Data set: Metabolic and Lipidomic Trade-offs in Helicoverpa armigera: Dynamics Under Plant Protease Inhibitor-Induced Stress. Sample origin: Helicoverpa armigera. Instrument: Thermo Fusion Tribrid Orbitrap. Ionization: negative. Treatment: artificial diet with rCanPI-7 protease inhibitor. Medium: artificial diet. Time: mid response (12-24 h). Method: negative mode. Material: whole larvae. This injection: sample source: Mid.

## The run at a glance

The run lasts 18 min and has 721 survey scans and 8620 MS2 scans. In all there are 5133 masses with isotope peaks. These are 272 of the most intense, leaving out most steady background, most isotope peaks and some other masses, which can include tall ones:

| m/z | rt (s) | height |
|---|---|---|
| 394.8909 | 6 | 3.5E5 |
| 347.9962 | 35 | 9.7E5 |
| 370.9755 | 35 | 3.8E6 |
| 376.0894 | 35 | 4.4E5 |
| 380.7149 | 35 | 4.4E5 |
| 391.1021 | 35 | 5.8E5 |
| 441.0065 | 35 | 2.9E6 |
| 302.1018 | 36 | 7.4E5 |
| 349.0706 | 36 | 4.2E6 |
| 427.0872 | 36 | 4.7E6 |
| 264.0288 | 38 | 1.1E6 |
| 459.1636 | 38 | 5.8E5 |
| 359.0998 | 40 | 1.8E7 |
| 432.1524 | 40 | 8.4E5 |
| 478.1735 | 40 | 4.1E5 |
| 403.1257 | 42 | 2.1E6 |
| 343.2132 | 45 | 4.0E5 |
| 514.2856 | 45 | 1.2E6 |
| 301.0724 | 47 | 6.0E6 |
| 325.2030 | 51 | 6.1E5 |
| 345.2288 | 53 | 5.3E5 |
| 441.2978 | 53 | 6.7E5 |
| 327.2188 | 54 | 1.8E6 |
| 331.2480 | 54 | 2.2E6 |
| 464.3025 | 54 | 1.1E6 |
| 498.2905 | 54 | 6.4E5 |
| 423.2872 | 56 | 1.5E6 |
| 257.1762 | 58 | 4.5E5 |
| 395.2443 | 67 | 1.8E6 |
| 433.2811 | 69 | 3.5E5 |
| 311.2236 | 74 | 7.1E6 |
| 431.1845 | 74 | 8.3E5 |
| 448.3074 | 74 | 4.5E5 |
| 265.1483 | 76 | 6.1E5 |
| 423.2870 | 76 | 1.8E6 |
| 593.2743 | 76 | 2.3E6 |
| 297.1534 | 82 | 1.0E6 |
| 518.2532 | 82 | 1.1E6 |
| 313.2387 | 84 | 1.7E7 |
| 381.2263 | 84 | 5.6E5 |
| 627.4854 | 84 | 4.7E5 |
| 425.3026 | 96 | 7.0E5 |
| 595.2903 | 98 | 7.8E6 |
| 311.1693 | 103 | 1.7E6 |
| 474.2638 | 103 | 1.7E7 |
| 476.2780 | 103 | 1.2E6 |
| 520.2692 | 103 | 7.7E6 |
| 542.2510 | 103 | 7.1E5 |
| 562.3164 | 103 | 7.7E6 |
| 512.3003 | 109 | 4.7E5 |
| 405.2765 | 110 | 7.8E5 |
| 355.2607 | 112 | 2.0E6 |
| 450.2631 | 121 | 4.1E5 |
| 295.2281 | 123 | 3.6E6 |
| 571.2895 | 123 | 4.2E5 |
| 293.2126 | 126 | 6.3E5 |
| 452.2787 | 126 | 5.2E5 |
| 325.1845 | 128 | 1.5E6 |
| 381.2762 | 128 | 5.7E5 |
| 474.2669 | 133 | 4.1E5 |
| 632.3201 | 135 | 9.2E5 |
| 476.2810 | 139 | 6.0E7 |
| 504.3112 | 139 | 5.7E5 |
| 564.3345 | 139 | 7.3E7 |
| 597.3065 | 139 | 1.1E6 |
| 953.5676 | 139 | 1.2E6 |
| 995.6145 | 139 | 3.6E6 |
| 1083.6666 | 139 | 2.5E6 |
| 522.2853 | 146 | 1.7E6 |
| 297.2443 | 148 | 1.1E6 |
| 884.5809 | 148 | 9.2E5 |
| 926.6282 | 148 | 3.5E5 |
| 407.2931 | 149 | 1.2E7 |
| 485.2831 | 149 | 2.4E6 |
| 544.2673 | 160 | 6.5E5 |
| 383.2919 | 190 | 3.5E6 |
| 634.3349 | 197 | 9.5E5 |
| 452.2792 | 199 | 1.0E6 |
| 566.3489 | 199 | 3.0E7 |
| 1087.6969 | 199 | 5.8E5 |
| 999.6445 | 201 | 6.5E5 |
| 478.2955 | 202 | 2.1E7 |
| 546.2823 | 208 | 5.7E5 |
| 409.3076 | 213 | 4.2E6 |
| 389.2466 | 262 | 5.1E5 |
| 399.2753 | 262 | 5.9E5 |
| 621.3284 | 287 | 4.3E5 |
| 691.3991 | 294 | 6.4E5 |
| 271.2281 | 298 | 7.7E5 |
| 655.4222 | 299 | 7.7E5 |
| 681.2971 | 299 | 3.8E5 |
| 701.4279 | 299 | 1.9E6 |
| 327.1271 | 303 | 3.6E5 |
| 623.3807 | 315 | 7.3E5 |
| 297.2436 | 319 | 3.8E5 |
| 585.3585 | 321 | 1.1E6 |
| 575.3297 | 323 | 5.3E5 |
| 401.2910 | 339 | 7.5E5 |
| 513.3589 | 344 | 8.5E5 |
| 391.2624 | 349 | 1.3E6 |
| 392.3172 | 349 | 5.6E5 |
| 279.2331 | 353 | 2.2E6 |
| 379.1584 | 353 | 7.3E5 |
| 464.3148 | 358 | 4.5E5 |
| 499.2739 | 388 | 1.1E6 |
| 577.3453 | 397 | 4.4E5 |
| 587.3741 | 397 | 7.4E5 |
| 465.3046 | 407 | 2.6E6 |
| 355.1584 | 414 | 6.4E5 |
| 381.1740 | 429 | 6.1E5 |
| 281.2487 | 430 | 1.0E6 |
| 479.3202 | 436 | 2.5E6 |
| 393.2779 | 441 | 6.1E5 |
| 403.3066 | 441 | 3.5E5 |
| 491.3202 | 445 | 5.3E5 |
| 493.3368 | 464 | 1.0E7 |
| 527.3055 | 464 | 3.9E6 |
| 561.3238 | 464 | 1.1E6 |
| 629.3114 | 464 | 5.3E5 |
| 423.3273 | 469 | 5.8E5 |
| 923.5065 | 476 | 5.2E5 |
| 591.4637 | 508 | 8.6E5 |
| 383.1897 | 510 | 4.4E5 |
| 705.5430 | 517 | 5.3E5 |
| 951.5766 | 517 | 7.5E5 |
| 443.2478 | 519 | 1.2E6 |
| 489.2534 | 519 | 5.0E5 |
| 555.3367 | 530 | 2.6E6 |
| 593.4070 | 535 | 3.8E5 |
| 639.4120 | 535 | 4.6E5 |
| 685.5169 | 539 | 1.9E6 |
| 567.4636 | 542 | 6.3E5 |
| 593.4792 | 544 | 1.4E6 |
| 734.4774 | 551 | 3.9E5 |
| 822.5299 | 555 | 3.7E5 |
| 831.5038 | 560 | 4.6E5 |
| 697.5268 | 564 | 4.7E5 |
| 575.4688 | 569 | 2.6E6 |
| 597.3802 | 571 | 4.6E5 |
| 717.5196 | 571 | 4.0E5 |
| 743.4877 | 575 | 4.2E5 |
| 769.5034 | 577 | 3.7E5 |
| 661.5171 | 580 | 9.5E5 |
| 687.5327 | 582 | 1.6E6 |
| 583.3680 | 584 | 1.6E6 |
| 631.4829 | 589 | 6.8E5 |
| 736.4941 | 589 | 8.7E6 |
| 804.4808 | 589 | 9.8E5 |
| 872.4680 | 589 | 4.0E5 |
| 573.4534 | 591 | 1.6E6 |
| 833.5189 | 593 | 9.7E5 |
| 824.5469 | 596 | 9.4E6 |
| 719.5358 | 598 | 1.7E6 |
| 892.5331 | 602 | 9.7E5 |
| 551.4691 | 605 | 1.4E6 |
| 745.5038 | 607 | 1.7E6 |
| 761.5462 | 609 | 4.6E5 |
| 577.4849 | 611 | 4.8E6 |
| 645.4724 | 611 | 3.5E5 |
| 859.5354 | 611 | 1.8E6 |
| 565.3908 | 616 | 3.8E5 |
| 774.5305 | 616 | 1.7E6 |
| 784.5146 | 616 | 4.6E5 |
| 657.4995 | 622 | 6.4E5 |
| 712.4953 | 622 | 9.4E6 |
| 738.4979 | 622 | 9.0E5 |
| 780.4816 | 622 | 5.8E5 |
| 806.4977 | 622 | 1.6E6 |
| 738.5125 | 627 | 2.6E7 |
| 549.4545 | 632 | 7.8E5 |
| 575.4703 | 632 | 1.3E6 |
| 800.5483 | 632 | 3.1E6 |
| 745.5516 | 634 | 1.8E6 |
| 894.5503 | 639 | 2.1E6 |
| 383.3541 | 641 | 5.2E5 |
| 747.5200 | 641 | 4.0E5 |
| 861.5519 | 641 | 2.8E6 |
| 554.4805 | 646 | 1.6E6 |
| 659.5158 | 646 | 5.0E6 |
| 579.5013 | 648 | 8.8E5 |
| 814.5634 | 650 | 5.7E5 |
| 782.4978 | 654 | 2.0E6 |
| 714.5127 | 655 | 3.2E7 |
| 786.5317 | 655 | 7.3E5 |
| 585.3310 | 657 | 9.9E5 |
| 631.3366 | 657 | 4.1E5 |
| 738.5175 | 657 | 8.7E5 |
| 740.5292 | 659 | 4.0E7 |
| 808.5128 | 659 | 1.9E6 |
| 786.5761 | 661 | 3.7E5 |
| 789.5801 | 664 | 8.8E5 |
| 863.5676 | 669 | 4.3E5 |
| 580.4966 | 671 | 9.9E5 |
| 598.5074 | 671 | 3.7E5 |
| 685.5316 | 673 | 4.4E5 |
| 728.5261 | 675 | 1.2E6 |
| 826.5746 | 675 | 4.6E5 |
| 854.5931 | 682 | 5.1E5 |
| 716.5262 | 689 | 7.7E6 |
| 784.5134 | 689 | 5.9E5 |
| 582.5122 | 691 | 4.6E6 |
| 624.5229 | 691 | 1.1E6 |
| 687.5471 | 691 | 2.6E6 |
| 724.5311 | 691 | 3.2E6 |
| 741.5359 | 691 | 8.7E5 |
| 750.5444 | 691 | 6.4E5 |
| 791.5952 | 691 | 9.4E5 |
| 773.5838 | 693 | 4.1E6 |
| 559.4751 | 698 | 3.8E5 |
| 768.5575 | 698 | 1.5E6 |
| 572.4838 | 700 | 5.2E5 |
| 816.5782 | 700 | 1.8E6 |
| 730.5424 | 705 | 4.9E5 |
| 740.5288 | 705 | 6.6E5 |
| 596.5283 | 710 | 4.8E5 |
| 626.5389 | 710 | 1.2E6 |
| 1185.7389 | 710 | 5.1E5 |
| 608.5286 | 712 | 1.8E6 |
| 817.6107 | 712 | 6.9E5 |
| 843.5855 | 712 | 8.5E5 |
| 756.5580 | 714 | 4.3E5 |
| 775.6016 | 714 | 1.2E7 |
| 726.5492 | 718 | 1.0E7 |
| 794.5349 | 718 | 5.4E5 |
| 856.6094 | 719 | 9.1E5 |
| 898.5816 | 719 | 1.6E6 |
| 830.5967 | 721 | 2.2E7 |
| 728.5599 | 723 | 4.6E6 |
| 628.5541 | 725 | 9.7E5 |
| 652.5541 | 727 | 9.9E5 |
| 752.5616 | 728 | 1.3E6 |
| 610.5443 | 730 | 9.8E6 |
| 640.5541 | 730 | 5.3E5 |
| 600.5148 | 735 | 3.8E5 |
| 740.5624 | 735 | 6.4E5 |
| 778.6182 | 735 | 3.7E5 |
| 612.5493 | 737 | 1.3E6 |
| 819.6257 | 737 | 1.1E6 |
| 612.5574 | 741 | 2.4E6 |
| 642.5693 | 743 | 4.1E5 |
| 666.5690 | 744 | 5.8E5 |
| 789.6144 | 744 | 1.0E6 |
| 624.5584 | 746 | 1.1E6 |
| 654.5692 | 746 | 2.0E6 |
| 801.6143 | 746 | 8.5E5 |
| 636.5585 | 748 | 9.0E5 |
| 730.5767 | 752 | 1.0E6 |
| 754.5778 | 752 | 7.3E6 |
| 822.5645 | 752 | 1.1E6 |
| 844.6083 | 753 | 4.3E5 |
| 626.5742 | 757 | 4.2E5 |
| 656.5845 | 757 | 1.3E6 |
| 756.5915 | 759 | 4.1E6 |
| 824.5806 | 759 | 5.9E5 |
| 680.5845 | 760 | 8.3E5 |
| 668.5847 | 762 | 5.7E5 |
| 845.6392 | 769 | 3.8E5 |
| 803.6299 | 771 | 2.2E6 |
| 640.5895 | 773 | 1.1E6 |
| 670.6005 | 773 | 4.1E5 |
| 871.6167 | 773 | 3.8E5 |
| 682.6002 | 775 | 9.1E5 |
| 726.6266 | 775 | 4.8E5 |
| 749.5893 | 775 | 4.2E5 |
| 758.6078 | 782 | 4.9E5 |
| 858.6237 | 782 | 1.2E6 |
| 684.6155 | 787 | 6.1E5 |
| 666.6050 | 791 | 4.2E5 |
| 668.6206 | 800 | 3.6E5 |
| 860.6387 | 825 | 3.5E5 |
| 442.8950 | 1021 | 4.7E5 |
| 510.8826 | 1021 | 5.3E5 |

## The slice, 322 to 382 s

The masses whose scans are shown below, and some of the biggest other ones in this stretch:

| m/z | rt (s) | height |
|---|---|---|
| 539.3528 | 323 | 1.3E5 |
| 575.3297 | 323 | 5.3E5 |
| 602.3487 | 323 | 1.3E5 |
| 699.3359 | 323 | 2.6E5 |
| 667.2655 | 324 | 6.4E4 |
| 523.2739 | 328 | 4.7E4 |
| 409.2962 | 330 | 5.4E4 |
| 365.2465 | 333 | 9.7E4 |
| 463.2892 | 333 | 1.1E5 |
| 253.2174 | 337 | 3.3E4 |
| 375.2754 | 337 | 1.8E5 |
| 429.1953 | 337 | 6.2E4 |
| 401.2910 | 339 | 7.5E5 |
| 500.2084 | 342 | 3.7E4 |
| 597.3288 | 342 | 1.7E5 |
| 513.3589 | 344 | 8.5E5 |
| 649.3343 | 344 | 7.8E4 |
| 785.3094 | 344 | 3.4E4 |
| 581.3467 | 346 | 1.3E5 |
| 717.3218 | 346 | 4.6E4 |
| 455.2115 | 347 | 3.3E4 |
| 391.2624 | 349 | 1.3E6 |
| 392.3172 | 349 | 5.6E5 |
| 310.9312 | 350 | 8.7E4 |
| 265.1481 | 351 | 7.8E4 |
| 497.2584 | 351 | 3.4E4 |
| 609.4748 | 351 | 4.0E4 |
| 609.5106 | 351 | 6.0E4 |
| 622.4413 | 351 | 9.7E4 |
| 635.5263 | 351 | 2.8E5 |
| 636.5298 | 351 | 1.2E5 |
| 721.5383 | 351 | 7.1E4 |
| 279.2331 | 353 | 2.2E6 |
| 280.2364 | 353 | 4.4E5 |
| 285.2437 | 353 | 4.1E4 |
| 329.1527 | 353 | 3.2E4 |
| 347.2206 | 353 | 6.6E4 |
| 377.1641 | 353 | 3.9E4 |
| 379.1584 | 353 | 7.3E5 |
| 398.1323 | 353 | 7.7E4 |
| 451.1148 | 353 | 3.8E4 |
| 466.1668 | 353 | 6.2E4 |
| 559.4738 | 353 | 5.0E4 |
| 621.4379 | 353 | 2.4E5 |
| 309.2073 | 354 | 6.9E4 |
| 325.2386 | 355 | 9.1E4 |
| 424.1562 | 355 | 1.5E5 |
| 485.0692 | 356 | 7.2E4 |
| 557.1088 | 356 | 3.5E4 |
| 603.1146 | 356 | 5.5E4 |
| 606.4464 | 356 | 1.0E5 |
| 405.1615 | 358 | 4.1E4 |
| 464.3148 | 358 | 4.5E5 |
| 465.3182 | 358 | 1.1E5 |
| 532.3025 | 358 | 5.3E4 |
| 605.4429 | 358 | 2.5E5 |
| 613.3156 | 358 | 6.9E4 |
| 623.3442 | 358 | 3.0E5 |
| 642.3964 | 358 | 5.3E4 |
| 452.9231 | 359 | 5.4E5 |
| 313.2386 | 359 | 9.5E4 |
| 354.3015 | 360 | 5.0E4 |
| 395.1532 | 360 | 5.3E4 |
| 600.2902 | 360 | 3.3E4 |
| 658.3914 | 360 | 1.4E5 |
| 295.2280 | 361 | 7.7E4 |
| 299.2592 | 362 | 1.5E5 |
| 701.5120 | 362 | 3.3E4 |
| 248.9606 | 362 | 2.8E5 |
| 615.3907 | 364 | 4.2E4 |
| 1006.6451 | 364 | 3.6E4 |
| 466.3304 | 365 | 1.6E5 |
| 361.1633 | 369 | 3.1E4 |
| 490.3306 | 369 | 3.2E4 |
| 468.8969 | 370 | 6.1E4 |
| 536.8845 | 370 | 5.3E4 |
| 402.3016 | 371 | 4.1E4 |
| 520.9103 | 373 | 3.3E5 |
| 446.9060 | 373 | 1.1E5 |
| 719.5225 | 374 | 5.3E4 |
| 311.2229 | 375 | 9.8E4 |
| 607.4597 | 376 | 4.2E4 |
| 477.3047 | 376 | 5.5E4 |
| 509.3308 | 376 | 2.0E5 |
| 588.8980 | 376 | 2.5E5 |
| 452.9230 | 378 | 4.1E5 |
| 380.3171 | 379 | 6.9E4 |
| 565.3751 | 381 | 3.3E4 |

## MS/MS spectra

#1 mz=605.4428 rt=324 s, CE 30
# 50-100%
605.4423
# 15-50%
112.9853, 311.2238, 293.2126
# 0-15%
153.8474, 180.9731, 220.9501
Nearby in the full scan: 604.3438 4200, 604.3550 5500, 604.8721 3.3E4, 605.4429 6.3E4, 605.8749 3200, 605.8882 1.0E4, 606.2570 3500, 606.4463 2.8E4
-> Tentative composition C36H61O7-. This scan alone may not settle the call.

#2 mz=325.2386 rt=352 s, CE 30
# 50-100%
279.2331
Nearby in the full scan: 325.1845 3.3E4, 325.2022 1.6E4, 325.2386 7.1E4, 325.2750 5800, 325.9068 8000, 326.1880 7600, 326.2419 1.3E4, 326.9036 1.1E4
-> The ion is C19H33O4-. Class: Fatty Acyls. This scan alone may not settle the call.

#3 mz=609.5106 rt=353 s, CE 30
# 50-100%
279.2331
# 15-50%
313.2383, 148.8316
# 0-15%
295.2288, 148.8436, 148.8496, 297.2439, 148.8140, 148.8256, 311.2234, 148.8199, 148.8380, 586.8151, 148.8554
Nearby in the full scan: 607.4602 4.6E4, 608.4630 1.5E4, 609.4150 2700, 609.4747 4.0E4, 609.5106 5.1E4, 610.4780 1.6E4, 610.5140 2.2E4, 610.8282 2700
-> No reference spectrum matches. Formula candidates: C37H69O6- 0.71. Assuming C37H69O6-: peaks explained: 313.2383 C18H33O4-, 279.2331 C18H31O2-.

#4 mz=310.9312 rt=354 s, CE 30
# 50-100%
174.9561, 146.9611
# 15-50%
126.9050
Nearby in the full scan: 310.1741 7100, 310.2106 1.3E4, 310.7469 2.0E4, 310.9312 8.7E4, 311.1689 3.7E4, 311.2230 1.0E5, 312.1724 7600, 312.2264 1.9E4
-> Likely inorganic or metal-containing ion. This scan alone may not settle the call. The spectrum may be mixed.

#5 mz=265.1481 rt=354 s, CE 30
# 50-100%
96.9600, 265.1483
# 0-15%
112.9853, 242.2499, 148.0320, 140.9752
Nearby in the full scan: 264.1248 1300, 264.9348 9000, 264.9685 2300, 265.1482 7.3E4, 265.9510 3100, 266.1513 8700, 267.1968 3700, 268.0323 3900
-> Ion C12H25O4S-, likely [M-H]- of C12H26O4S; structure open.

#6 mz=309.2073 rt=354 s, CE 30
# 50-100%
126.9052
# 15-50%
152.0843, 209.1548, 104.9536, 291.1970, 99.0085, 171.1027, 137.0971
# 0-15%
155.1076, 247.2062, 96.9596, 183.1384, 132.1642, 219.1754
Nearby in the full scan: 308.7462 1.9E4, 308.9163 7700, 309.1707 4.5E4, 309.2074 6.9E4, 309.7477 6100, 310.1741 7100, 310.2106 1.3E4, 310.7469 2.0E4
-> Tentative composition C18H29O4-. The spectrum may be mixed.

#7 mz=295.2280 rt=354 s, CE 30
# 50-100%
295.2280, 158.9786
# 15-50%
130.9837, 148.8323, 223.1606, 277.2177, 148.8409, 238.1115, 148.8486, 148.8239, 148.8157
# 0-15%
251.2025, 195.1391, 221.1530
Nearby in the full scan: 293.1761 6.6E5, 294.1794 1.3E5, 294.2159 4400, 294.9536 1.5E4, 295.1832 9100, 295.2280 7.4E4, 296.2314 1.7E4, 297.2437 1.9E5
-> Likely inorganic or metal-containing ion.

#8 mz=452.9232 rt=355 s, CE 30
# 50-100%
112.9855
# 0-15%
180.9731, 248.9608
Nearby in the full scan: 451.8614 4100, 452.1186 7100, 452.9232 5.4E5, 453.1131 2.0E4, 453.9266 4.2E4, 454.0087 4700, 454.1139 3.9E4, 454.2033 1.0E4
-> Likely inorganic or metal-containing ion.

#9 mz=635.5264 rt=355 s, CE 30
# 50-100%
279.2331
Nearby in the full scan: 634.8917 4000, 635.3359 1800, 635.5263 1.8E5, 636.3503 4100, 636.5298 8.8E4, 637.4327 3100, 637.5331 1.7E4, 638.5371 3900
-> The ion is C39H71O6-. This scan alone may not settle the call.

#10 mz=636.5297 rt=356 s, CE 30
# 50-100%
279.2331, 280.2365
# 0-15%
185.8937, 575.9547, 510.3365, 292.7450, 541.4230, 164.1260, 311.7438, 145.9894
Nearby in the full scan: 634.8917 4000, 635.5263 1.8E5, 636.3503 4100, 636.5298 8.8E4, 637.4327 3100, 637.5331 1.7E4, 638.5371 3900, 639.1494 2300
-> The ion is C39H71O6-. What was isolated is the M+1 isotope of that ion.

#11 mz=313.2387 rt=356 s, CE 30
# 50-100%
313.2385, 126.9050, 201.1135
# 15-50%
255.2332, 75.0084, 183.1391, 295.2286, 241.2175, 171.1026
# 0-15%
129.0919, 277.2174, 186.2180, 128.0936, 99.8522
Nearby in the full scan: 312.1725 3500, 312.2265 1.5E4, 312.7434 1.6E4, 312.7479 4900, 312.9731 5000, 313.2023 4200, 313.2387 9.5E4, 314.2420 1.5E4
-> Fragments: 295.2286 C18H31O3-, 255.2332 C16H31O2-, 241.2175 C15H29O2-, 201.1135 C10H17O4-, 183.1391 C11H19O2-, 75.0084 C2H3O3-. The ion is C18H33O4-. Class: Fatty Acyls.

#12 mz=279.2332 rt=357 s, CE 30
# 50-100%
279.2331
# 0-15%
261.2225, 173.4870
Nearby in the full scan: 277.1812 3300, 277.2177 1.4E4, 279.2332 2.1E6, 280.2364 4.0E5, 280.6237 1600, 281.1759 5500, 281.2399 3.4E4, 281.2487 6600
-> Ion C18H31O2-, likely [M-H]- of C18H32O2; structure open. This scan alone may not settle the call.

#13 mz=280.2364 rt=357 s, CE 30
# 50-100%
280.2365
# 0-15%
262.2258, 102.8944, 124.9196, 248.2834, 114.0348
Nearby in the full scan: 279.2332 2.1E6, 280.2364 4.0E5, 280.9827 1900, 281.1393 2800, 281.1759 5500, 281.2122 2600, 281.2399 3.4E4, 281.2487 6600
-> Tentative composition C18H31O2-. What was isolated is the M+1 isotope of that ion.

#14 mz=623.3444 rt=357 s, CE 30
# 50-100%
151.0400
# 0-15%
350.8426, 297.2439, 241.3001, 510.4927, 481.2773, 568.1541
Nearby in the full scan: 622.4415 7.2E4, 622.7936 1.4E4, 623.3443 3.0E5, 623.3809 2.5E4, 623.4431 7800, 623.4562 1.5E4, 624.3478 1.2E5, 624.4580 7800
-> Tentative composition C33H51O11-. This scan alone may not settle the call.

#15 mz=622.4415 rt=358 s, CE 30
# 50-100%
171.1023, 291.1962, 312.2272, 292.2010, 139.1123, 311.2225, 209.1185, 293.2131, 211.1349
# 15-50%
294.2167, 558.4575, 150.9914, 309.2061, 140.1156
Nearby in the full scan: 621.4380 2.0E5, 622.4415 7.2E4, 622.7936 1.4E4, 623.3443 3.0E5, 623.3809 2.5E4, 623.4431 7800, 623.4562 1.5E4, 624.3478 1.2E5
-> The ion is C36H61O8-. What was isolated is the M+1 isotope of that ion.

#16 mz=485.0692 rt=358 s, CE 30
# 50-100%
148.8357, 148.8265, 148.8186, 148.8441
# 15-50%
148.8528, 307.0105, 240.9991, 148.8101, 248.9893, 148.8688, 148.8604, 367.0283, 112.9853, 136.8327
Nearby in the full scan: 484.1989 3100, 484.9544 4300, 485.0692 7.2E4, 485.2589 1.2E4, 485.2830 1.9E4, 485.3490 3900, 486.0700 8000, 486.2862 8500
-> Likely inorganic or metal-containing ion.

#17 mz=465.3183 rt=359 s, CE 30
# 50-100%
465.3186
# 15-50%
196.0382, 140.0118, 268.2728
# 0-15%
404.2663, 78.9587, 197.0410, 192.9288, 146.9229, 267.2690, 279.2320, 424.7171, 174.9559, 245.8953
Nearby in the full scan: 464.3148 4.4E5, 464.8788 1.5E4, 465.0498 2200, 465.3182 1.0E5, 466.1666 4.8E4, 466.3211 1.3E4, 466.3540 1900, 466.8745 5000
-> The ion is C23H47NO6P-. Class: Glycerophospholipids. What was isolated is the M+1 isotope of that ion.

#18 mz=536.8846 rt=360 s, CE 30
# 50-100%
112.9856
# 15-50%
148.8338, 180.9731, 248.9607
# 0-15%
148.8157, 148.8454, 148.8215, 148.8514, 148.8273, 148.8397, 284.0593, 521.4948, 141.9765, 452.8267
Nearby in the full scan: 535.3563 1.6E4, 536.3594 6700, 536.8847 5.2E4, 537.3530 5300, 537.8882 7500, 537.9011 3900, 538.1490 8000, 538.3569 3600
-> Likely inorganic or metal-containing ion.

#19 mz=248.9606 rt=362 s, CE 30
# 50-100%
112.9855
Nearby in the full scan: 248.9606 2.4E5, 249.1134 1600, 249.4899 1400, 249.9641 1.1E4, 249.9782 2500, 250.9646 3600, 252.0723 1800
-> Likely inorganic or metal-containing ion.

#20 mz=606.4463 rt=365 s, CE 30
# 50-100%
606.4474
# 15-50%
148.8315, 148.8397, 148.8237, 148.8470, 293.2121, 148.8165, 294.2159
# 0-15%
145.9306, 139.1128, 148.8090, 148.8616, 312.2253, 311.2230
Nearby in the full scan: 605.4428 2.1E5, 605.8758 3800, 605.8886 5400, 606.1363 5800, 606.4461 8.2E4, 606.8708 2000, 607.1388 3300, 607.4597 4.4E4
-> Tentative composition C36H61O7-. What was isolated is the M+1 isotope of that ion.

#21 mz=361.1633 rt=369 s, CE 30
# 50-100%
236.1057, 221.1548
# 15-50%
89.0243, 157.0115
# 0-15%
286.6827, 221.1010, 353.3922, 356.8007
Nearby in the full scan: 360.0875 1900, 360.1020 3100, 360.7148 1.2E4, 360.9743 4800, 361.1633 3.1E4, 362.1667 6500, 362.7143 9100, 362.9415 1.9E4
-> Tentatively CC(C)(C)C1=CC(O)(CCC(=O)O)C=C(C(C)(C)C)C1=O (C17H26O4, [M-H+HCOONa]-). This ion alone may not settle the call.

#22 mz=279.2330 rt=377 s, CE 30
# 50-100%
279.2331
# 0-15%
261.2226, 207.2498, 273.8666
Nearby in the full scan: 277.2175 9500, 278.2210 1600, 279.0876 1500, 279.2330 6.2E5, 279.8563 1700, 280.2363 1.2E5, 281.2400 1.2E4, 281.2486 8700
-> Ion C18H31O2-, likely [M-H]- of C18H32O2; structure open.

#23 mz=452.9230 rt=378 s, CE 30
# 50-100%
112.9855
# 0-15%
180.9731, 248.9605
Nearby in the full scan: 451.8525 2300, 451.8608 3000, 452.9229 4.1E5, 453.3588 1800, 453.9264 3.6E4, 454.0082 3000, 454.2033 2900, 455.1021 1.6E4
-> Probably not a sample metabolite as such: salt cluster ion, C7H7O14Na6-.

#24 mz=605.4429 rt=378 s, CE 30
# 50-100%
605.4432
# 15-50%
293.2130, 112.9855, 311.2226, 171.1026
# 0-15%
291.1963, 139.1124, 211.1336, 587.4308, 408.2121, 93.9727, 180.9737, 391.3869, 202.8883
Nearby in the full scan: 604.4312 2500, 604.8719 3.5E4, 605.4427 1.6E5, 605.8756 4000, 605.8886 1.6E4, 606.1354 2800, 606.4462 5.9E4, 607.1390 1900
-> Tentative composition C36H61O7-. This scan alone may not settle the call.

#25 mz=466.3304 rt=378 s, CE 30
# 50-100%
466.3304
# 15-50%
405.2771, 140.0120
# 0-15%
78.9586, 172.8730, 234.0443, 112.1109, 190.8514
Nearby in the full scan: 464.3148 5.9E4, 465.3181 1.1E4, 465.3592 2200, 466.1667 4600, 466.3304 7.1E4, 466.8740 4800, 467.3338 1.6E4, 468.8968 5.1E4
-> Assigned ions: 405.2771 C21H42O5P-, 140.0120 C2H7NO4P-, 78.9586 O3P-. Tentatively the lipid LPE O-18:0 (C23H50NO6P, [M-H]-).

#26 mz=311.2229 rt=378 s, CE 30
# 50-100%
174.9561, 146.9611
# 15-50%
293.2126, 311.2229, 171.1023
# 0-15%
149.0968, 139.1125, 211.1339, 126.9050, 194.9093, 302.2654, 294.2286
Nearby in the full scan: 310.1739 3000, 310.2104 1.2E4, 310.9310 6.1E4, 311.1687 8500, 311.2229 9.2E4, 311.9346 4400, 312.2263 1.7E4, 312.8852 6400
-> Peaks explained: 293.2126 C18H29O3-, 171.1023 C9H15O3-, 149.0968 C10H13O-, 139.1125 C9H15O-. Tentative composition C18H31O4-. Some main peaks are unassigned, so the spectrum may be mixed.

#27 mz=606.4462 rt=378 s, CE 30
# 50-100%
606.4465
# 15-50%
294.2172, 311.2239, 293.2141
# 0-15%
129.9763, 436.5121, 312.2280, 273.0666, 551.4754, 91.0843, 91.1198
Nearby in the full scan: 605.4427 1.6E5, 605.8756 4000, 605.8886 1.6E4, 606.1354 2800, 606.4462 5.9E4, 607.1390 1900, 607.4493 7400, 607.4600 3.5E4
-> Tentative composition C36H61O7-. What was isolated is the M+1 isotope of that ion.

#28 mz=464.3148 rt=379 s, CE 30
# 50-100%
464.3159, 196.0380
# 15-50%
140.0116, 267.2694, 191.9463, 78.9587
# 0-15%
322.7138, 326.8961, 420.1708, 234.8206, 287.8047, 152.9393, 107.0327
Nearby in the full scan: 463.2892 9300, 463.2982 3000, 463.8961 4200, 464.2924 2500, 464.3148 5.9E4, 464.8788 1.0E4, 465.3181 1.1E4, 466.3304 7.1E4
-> Tentative composition C23H47NO6P-. This scan alone may not settle the call.

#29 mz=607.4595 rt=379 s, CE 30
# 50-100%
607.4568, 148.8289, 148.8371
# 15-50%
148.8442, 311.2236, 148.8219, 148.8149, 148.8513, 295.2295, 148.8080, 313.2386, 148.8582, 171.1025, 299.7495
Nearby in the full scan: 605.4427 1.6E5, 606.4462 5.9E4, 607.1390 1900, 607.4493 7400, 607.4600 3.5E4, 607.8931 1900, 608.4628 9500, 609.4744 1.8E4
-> Tentative composition C36H63O7-. This scan alone may not settle the call. Some main peaks are unassigned, so the spectrum may be mixed.

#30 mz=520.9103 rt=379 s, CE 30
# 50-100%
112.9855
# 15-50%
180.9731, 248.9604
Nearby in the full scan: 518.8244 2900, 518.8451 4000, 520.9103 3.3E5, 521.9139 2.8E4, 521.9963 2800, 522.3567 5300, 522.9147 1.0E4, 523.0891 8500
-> Likely inorganic or metal-containing ion.

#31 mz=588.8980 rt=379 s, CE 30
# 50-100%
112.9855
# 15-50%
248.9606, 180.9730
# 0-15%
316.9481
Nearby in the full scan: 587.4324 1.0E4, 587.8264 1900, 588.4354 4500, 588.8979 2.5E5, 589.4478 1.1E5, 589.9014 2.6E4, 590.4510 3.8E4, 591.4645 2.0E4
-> Likely inorganic or metal-containing ion.

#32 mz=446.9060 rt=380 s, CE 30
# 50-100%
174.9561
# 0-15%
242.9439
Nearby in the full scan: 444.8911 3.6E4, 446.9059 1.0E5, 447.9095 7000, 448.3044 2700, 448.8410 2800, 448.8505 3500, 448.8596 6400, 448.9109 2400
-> Likely inorganic or metal-containing ion. This scan alone may not settle the call.

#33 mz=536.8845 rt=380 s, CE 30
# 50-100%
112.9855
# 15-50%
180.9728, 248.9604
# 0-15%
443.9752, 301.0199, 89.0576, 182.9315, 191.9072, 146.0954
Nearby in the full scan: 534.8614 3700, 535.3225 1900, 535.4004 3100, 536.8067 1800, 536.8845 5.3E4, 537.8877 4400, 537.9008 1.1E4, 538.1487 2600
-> Likely inorganic or metal-containing ion.

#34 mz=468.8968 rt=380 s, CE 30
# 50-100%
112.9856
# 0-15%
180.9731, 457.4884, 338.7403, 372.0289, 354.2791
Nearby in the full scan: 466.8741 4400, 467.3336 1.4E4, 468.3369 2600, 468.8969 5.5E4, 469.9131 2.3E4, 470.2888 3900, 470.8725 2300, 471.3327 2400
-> Likely inorganic or metal-containing ion.

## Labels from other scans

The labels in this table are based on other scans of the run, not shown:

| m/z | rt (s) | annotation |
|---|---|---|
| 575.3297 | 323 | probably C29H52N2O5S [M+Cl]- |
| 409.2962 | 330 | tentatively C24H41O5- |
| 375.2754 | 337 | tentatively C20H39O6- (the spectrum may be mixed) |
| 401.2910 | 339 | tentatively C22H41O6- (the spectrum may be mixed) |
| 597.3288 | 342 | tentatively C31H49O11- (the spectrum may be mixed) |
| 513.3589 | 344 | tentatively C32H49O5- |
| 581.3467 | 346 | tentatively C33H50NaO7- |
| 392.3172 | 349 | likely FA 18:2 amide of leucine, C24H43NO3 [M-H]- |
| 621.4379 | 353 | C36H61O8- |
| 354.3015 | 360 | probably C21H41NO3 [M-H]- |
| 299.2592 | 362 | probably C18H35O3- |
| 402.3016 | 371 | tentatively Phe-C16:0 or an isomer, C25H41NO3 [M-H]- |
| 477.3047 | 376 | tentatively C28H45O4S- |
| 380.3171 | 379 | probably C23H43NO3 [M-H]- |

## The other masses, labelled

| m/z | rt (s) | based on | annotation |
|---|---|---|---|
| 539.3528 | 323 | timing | probably [M-H]- of the molecule that gives 575.3297 (C29H52N2O5S) |
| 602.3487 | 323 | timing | probably [M+NO3]- of the molecule that gives 575.3297 (C29H52N2O5S) |
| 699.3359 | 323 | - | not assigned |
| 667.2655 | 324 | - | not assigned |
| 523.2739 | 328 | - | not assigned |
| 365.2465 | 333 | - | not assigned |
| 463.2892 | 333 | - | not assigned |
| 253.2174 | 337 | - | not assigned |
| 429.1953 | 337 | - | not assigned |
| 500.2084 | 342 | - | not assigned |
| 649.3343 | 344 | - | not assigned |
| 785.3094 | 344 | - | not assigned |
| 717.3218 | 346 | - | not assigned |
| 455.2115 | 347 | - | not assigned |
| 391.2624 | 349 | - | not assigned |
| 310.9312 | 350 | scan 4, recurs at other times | probably an inorganic or metal-containing ion (perhaps background, or a peak's tail) |
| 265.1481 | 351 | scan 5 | probably C12H26O4S [M-H]- |
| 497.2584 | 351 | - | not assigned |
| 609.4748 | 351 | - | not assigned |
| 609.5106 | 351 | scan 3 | not assigned |
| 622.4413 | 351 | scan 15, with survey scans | probably an isotope peak of 621.4379 |
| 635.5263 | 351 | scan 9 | probably C39H71O6- |
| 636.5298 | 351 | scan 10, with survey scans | probably an isotope peak of 635.5263 |
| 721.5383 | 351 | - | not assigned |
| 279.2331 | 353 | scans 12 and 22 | probably C18H32O2 [M-H]- |
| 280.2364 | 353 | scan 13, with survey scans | probably an isotope peak of 279.2331 |
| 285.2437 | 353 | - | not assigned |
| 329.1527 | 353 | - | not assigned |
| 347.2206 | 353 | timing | probably [M-H+HCOONa]- of the molecule that gives 279.2331 (C18H32O2) |
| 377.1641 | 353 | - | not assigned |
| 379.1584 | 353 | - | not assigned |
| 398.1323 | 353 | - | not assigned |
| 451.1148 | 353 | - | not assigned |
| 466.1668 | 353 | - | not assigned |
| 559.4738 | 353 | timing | probably [2M-H]- of the molecule that gives 279.2331 (C18H32O2) |
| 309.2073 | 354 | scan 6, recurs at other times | tentatively C18H29O4- (the spectrum may be mixed) (perhaps background, or a peak's tail) |
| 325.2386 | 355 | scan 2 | probably C19H33O4- |
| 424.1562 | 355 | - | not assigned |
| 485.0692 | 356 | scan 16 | probably an inorganic or metal-containing ion |
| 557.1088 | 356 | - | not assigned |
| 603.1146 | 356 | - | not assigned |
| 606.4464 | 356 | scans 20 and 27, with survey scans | probably an isotope peak of 605.4429 |
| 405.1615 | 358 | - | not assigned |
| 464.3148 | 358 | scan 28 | tentatively C23H47NO6P- |
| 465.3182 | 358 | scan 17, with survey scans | probably an isotope peak of 464.3148 |
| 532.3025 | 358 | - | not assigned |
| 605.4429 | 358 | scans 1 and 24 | tentatively C36H61O7- |
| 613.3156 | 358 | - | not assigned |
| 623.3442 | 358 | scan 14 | tentatively C33H51O11- |
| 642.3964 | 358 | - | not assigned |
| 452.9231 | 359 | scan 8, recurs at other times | probably an inorganic or metal-containing ion (perhaps background, or a peak's tail) |
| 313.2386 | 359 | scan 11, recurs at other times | C18H33O4- (perhaps background, or a peak's tail) |
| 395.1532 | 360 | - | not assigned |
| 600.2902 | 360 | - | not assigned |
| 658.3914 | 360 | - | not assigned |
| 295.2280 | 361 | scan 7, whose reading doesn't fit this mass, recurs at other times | not assigned (perhaps background, or a peak's tail) |
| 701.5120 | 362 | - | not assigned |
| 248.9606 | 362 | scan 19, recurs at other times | probably an inorganic or metal-containing ion (perhaps background, or a peak's tail) |
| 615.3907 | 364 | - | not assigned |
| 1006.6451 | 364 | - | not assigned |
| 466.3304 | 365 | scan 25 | tentatively LPE O-18:0, C23H50NO6P [M-H]- |
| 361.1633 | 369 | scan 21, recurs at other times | tentatively CC(C)(C)C1=CC(O)(CCC(=O)O)C=C(C(C)(C)C)C1=O, C17H26O4 [M-H+HCOONa]-, usually a lab contaminant (perhaps background, or a peak's tail) |
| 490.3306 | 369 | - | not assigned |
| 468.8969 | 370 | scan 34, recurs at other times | probably an inorganic or metal-containing ion (perhaps background, or a peak's tail) |
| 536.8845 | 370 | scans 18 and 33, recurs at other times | probably an inorganic or metal-containing ion (perhaps background, or a peak's tail) |
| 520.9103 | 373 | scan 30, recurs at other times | probably an inorganic or metal-containing ion (perhaps background, or a peak's tail) |
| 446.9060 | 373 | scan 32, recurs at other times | probably an inorganic or metal-containing ion (perhaps background, or a peak's tail) |
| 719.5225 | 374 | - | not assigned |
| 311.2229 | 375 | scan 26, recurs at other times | tentatively C18H31O4- (the spectrum may be mixed) (perhaps background, or a peak's tail) |
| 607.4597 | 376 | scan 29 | tentatively C36H63O7- (the spectrum may be mixed) |
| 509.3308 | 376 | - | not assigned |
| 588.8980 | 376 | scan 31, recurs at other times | probably an inorganic or metal-containing ion (perhaps background, or a peak's tail) |
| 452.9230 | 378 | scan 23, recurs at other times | probably a salt cluster ion (perhaps background, or a peak's tail) |
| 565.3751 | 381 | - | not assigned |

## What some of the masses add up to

- At 323 s, 3 masses probably come from one molecule, C29H52N2O5S: 575.3297 [M+Cl]-, 539.3528 [M-H]- and 602.3487 [M+NO3]-.
- At 353 s, 3 masses probably come from one molecule, C18H32O2: 279.2331 [M-H]-, 347.2206 [M-H+HCOONa]- and 559.4738 [2M-H]-.